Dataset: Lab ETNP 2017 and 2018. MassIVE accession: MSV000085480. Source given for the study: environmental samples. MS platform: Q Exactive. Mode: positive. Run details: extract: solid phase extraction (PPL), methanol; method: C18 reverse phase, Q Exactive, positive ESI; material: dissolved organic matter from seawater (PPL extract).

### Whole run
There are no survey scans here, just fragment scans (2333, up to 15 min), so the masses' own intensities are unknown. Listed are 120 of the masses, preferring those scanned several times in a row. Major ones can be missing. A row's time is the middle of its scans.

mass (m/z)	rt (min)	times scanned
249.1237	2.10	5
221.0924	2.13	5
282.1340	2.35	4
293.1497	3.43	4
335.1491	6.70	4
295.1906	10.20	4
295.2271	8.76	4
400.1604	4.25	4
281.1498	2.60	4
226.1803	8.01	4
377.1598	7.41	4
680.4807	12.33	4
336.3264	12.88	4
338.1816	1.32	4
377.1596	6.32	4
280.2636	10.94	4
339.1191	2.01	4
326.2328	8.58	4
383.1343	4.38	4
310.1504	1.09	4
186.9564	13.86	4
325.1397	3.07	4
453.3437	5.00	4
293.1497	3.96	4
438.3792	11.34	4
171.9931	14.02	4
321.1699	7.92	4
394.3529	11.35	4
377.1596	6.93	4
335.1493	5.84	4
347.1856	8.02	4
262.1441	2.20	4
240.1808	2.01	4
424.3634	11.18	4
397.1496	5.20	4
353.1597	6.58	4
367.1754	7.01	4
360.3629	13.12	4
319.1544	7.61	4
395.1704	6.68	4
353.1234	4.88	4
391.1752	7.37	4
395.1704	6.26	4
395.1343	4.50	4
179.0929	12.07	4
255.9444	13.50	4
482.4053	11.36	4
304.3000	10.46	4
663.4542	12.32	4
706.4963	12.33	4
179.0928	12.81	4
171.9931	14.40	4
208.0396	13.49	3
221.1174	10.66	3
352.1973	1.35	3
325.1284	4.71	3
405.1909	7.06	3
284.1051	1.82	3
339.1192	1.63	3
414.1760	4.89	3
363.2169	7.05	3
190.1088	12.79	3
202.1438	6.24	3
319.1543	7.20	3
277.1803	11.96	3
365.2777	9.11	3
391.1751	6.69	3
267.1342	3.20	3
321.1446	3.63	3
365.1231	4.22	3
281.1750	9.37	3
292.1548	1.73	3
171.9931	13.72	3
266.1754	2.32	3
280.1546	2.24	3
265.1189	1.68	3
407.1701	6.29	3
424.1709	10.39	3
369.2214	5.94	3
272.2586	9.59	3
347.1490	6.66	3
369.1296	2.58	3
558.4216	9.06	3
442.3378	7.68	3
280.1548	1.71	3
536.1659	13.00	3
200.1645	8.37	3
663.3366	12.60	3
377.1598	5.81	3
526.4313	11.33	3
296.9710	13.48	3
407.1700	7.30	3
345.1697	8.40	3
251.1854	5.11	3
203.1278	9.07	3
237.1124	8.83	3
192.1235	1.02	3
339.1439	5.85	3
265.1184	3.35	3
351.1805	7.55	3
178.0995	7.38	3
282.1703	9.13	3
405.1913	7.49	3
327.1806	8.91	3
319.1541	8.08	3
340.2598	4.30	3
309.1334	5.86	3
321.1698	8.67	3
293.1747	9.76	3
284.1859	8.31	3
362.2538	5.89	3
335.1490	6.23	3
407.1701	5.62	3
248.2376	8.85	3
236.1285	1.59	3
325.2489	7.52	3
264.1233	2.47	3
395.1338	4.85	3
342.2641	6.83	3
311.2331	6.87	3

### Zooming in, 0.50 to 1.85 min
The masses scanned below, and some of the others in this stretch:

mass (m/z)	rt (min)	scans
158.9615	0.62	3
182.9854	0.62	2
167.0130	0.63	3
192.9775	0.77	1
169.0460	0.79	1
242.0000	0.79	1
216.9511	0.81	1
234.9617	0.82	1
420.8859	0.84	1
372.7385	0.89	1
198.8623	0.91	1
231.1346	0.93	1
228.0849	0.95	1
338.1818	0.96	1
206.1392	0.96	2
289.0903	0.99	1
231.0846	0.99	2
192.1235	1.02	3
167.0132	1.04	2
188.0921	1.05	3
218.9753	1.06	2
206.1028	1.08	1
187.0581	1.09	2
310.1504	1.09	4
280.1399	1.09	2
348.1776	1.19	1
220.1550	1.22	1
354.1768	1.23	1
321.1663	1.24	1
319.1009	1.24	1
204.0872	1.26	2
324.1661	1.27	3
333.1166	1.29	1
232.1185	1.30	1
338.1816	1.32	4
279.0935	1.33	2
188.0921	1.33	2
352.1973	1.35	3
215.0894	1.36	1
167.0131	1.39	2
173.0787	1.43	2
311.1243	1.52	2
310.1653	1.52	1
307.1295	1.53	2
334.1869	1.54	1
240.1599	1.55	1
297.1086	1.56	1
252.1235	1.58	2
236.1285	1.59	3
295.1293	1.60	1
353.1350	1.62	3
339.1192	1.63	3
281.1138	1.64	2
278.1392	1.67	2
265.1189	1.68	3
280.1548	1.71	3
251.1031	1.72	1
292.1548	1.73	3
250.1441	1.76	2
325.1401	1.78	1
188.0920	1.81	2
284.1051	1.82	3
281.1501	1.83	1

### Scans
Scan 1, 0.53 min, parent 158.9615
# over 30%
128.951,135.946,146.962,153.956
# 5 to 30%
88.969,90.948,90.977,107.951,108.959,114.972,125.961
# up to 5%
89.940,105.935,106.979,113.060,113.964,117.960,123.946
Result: Likely salt cluster ion. Estimated probability 0.80.

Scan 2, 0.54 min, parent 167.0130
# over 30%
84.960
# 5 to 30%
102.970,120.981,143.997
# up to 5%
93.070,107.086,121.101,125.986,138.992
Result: Likely inorganic or metal-containing ion. Estimated probability 0.80.

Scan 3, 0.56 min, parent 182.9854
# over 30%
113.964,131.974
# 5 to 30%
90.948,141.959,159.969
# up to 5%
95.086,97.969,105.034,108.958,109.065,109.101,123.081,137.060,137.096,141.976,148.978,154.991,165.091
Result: Likely inorganic or metal-containing ion. This scan alone may not settle the call. Estimated probability 0.78.

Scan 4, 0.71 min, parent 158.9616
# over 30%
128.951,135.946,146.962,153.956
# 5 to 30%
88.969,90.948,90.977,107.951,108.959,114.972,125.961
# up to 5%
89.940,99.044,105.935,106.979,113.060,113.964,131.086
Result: Likely salt cluster ion. Estimated probability 0.80.

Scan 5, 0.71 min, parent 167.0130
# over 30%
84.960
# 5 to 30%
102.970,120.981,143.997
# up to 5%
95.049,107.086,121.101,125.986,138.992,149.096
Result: Likely inorganic or metal-containing ion. Estimated probability 0.80.

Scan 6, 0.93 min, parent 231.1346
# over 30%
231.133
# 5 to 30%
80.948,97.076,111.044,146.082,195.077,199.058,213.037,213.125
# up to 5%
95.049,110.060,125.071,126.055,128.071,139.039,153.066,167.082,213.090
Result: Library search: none. No formula scored well. Losses from the precursor: H2O to 213.125. Low-mass fragments fit 128.071 C6H10NO2+, 126.055 C6H8NO2+, 125.071 C6H9N2O+, 111.044 C6H7O2+, 110.060 C6H8NO+, 97.076 C5H9N2+, 95.049 C6H7O+.

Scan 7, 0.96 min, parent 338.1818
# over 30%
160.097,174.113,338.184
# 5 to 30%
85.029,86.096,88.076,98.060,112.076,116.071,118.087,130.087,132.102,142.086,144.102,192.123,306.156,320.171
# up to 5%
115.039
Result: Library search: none. Formula candidates: C14H28NO8+ 0.87. If C14H28NO8+: fragments: 320.171 C14H26NO7+, 306.156 C13H24NO7+, 192.123 C8H18NO4+, 174.113 C8H16NO3+, 160.097 C7H14NO3+, 144.102 C7H14NO2+, 142.086 C7H12NO2+, 132.102 C6H14NO2+, 130.087 C6H12NO2+, 118.087 C5H12NO2+, 116.071 C5H10NO2+, 115.039 C5H7O3+, 112.076 C6H10NO+, 98.060 C5H8NO+, 88.076 C4H10NO+, 86.096 C5H12N+, 85.029 C4H5O2+. Losses from the precursor: H2O to 320.171, CH4O to 306.156, C6H10O4 to 192.123.

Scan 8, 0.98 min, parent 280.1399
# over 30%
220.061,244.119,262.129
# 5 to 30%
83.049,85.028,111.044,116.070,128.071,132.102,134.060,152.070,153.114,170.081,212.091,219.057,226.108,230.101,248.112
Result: Ion C11H22NO7+, likely [M+H]+ of C11H21NO7; structure open. Estimated probability 0.85.
Peak formulas, by exact mass: 262.129 C11H20NO6+ (loss of H2O) | 248.112 C10H18NO6+ (loss of CH4O) | 244.119 C11H18NO5+ (loss of 2 H2O) | 226.108 C11H16NO4+ (loss of 3 H2O) | 212.091 C10H14NO4+ | 170.081 C8H12NO3+ | 152.070 C8H10NO2+ | 134.060 C8H8NO+ | 132.102 C6H14NO2+ | 128.071 C6H10NO2+ | 116.070 C5H10NO2+ | 111.044 C6H7O2+ | 85.028 C4H5O2+ | 83.049 C5H7O+

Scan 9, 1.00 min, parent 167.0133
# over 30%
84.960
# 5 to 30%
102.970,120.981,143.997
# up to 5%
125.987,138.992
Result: Likely inorganic or metal-containing ion. Estimated probability 0.80.

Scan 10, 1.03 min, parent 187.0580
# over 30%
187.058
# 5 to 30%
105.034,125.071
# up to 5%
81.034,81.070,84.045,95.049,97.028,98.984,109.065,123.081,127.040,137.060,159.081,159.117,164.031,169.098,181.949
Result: Ion formula probably C6H12NaO5+. This scan alone may not settle the call.

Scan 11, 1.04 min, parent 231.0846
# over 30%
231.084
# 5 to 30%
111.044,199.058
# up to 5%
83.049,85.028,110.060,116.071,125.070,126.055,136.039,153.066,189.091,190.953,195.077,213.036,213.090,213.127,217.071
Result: The ion is C8H16NaO6+. This scan alone may not settle the call.

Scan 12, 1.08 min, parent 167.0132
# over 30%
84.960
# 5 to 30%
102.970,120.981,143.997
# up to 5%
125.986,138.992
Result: Likely inorganic or metal-containing ion. Estimated probability 0.80.

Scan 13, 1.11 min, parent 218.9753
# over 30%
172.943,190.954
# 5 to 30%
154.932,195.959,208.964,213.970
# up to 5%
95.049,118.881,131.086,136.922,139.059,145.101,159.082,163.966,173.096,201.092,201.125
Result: Likely inorganic or metal-containing ion. Estimated probability 0.80.

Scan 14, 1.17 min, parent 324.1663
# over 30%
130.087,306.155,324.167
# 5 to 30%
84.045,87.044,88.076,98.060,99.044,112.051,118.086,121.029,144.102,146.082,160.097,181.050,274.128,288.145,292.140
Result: Ion C13H26NO8+, likely [M+H]+ of C13H25NO8; structure open. This scan alone may not settle the call. Estimated probability 0.86.
Peak formulas, by exact mass: 324.167 precursor | 306.155 C13H24NO7+ (loss of H2O) | 292.140 C12H22NO7+ (loss of CH4O) | 288.145 C13H22NO6+ (loss of 2 H2O) | 274.128 C12H20NO6+ | 160.097 C7H14NO3+ | 146.082 C6H12NO3+ | 144.102 C7H14NO2+ | 130.087 C6H12NO2+ | 121.029 C7H5O2+ | 118.086 C5H12NO2+ | 99.044 C5H7O2+ | 98.060 C5H8NO+ | 88.076 C4H10NO+ | 87.044 C4H7O2+ | 84.045 C4H6NO+

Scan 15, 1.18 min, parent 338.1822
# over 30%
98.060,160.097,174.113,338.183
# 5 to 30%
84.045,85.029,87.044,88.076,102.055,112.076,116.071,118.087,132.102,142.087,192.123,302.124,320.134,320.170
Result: Ion C14H28NO8+, likely [M+H]+ of C14H27NO8; structure open. Estimated probability 0.90.
Peak formulas, by exact mass: 338.183 precursor | 320.170 C14H26NO7+ (loss of H2O) | 192.123 C8H18NO4+ | 174.113 C8H16NO3+ | 160.097 C7H14NO3+ | 142.087 C7H12NO2+ | 132.102 C6H14NO2+ | 118.087 C5H12NO2+ | 116.071 C5H10NO2+ | 112.076 C6H10NO+ | 102.055 C4H8NO2+ | 98.060 C5H8NO+ | 88.076 C4H10NO+ | 87.044 C4H7O2+ | 85.029 C4H5O2+ | 84.045 C4H6NO+

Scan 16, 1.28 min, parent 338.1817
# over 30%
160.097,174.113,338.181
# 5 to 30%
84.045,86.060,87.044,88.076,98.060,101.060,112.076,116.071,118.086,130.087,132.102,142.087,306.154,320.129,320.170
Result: Ion C14H28NO8+, likely [M+H]+ of C14H27NO8; structure open. Estimated probability 0.90.
Peak formulas, by exact mass: 338.181 precursor | 174.113 C8H16NO3+ | 160.097 C7H14NO3+ | 142.087 C7H12NO2+ | 132.102 C6H14NO2+ | 130.087 C6H12NO2+ | 118.086 C5H12NO2+ | 116.071 C5H10NO2+ | 112.076 C6H10NO+ | 101.060 C5H9O2+ | 98.060 C5H8NO+ | 88.076 C4H10NO+ | 87.044 C4H7O2+ | 86.060 C4H8NO+ | 84.045 C4H6NO+

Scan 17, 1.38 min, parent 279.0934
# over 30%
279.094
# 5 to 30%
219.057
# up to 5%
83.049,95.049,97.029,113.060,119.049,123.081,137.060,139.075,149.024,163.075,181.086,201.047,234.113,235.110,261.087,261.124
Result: Ion formula probably C18H16OP+. This scan alone may not settle the call.

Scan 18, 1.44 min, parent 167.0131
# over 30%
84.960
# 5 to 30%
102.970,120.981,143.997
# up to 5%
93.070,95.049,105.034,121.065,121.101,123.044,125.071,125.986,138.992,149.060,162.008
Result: Likely inorganic or metal-containing ion. Estimated probability 0.80.

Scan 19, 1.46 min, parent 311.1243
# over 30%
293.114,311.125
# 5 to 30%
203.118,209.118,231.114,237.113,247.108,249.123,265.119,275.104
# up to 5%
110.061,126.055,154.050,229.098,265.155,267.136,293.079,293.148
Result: Ion C14H19N2O6+, likely [M+H]+ of C14H18N2O6; structure open. Estimated probability 0.87.
Candidates for C14H18N2O6 [M+H]+, with the chance of each: O=C(O)CCCNC1=CC(=O)C(NCCCC(=O)O)=CC1=O, p=0.14 | O=C(O)CCCCNC=CC1=CC(C(=O)O)=NC(C(=O)O)C1 (in silico), p=0.06 | not listed, p=0.80
Peak formulas, by exact mass: 311.125 precursor | 293.114 C14H17N2O5+ (loss of H2O) | 275.104 C14H15N2O4+ (loss of 2 H2O) | 265.119 C13H17N2O4+ (loss of CH2O2) | 249.123 C13H17N2O3+ (loss of CH2O3) | 247.108 C13H15N2O3+ (loss of CH2O2 + H2O) | 237.113 C13H17O4+ (loss of CH2N2O2) | 231.114 C13H15N2O2+ (loss of CH4O4) | 229.098 C13H13N2O2+ | 209.118 C12H17O3+ | 203.118 C12H15N2O+ | 154.050 C7H8NO3+ | 126.055 C6H8NO2+ | 110.061 C6H8NO+

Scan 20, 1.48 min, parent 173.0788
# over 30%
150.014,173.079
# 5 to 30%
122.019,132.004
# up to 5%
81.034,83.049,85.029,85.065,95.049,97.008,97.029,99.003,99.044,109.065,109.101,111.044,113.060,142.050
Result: Ion formula probably C6H14NaO4+.

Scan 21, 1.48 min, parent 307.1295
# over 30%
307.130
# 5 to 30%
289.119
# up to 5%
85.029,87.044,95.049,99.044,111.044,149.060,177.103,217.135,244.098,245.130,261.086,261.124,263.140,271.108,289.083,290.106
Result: Ion C15H19N2O5+, likely [M+H]+ of C15H18N2O5; structure open. Estimated probability 0.72.
Peak formulas, by exact mass: 307.130 precursor | 289.119 C15H17N2O4+ (loss of H2O) | 271.108 C15H15N2O3+ (loss of 2 H2O) | 263.140 C14H19N2O3+ (loss of CO2) | 261.124 C14H17N2O3+ (loss of CH2O2) | 244.098 C14H14NO3+ (loss of CH5NO2) | 177.103 C10H13N2O+ | 149.060 C9H9O2+ | 111.044 C6H7O2+ | 99.044 C5H7O2+ | 95.049 C6H7O+ | 87.044 C4H7O2+ | 85.029 C4H5O2+

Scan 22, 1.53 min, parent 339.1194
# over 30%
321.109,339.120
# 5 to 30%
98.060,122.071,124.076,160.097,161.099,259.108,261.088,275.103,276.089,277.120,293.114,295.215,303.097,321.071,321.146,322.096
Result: The ion is C15H19N2O7+. This scan alone may not settle the call. Estimated probability 0.93.
Peak formulas, by exact mass: 339.120 precursor | 321.109 C15H17N2O6+ (loss of H2O) | 303.097 C15H15N2O5+ (loss of 2 H2O) | 293.114 C14H17N2O5+ (loss of CH2O2) | 275.103 C14H15N2O4+ (loss of CH2O2 + H2O) | 261.088 C13H13N2O4+ (loss of C2H6O3) | 259.108 C14H15N2O3+ (loss of CH4O4) | 160.097 C7H14NO3+ | 124.076 C7H10NO+ | 98.060 C5H8NO+

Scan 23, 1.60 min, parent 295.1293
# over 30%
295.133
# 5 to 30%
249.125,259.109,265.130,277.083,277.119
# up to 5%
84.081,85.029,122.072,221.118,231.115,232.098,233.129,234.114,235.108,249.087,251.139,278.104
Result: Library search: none. No formula scored well. Losses from the precursor: NH3 to 278.104, H2O to 277.119, 2 H2O to 259.109, CH2O2 to 249.125. Low-mass fragments fit 122.072 C6H8N3+, 85.029 C4H5O2+, 84.081 C5H10N+.

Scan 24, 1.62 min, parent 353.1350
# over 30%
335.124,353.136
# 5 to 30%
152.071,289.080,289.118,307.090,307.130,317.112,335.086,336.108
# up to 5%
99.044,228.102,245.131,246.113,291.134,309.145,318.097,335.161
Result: Ion formula probably C16H21N2O7+. Estimated probability 0.75.
Peak formulas, by exact mass: 353.136 precursor | 336.108 C16H18NO7+ (loss of NH3) | 335.124 C16H19N2O6+ (loss of H2O) | 318.097 C16H16NO6+ (loss of H2O + NH3) | 309.145 C15H21N2O5+ (loss of CO2) | 307.130 C15H19N2O5+ (loss of CH2O2) | 291.134 C15H19N2O4+ (loss of CH2O3) | 289.118 C15H17N2O4+ (loss of CH2O2 + H2O) | 246.113 C14H16NO3+ | 228.102 C14H14NO2+ | 152.071 C8H10NO2+ | 99.044 C5H7O2+

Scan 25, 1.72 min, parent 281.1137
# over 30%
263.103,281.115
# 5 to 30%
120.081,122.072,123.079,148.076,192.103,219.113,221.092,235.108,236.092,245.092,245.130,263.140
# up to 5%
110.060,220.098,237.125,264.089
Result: Ion C13H17N2O5+, likely [M+H]+ of C13H16N2O5; structure open. This scan alone may not settle the call. Estimated probability 0.85.
Candidates for C13H16N2O5 [M+H]+, with the chance of each: NCCCC(NC(=O)c1ccccc1C(=O)O)C(=O)O, p=0.21 | NC(CCCNC(=O)c1ccccc1C(=O)O)C(=O)O (in silico), p=0.03 | not listed, p=0.76
Peak formulas, by exact mass: 281.115 precursor | 263.103 C13H15N2O4+ (loss of H2O) | 245.092 C13H13N2O3+ (loss of 2 H2O) | 236.092 C12H14NO4+ (loss of CH3NO) | 235.108 C12H15N2O3+ (loss of CH2O2) | 221.092 C11H13N2O3+ (loss of C2H4O2) | 220.098 C12H14NO3+ (loss of CH3NO2) | 219.113 C12H15N2O2+ (loss of CH2O3) | 192.103 C11H14NO2+ (loss of C2H3NO3) | 148.076 C9H10NO+ | 120.081 C8H10N+ | 110.060 C6H8NO+

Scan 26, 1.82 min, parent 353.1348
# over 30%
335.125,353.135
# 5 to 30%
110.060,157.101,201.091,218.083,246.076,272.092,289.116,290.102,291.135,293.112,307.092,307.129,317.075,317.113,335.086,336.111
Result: Ion formula probably C16H21N2O7+. Estimated probability 0.89.
Peak formulas, by exact mass: 353.135 precursor | 335.125 C16H19N2O6+ (loss of H2O) | 317.113 C16H17N2O5+ (loss of 2 H2O) | 307.129 C15H19N2O5+ (loss of CH2O2) | 307.092 C14H15N2O6+ (loss of C2H6O) | 291.135 C15H19N2O4+ (loss of CH2O3) | 290.102 C15H16NO5+ (loss of CH5NO2) | 289.116 C12H19NO7+• | 272.092 C15H14NO4+ | 246.076 C13H12NO4+ | 201.091 C13H13O2+ | 157.101 C12H13+ | 110.060 C6H8NO+

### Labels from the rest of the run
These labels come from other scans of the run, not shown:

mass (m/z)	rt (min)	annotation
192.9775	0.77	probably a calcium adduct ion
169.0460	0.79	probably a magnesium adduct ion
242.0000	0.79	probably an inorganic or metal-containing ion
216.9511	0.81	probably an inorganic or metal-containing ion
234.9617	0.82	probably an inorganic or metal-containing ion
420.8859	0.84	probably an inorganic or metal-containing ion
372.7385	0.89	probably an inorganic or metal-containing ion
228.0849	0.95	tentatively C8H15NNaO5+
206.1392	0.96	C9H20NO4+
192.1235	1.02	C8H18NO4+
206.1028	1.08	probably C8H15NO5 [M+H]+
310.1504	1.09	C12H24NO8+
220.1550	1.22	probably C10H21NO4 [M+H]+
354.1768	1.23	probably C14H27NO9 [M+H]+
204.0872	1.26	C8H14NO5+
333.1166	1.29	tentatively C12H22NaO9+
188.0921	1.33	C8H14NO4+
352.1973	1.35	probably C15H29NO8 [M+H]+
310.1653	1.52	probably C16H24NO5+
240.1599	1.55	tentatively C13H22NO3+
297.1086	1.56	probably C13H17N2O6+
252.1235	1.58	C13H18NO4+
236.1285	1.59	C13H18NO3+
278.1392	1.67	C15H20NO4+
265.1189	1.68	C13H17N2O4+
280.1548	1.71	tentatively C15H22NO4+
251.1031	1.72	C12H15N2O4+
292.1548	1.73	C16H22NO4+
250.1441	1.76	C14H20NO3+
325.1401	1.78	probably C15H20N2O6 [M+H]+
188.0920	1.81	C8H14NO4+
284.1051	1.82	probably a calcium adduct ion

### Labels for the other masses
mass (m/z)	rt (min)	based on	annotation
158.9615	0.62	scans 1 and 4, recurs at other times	probably a salt cluster ion (perhaps background, or a peak's tail)
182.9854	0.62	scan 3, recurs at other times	probably an inorganic or metal-containing ion (perhaps background, or a peak's tail)
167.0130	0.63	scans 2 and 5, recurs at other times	probably an inorganic or metal-containing ion (perhaps background, or a peak's tail)
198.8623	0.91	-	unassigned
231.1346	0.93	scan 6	unassigned
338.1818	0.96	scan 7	unassigned
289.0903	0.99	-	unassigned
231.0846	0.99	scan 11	probably C8H16NaO6+
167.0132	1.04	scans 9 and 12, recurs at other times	probably an inorganic or metal-containing ion (perhaps background, or a peak's tail)
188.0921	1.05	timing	probably [M+H-H2O]+ of the molecule that gives 206.1028 (C8H15NO5)
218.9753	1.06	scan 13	probably an inorganic or metal-containing ion
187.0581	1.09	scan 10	tentatively C6H12NaO5+
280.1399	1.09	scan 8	probably C11H21NO7 [M+H]+
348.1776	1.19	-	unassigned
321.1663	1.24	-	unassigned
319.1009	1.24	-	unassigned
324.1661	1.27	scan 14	probably C13H25NO8 [M+H]+
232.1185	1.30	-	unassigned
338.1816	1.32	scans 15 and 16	probably C14H27NO8 [M+H]+
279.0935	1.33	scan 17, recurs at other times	tentatively C18H16OP+ (perhaps background, or a peak's tail)
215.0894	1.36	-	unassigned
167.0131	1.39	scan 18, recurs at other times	probably an inorganic or metal-containing ion (perhaps background, or a peak's tail)
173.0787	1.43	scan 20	tentatively C6H14NaO4+
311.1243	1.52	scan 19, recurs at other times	probably C14H18N2O6 [M+H]+ (perhaps background, or a peak's tail)
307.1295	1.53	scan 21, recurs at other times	probably C15H18N2O5 [M+H]+ (perhaps background, or a peak's tail)
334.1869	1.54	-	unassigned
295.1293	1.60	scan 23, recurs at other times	unassigned (perhaps background, or a peak's tail)
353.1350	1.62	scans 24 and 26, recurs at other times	tentatively C16H21N2O7+ (perhaps background, or a peak's tail)
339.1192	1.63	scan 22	probably C15H19N2O7+
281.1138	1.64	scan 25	probably C13H16N2O5 [M+H]+
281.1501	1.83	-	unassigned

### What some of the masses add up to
- At 1.08 min, 2 masses probably come from one molecule, C8H15NO5: 206.1028 [M+H]+ and 188.0921 [M+H-H2O]+.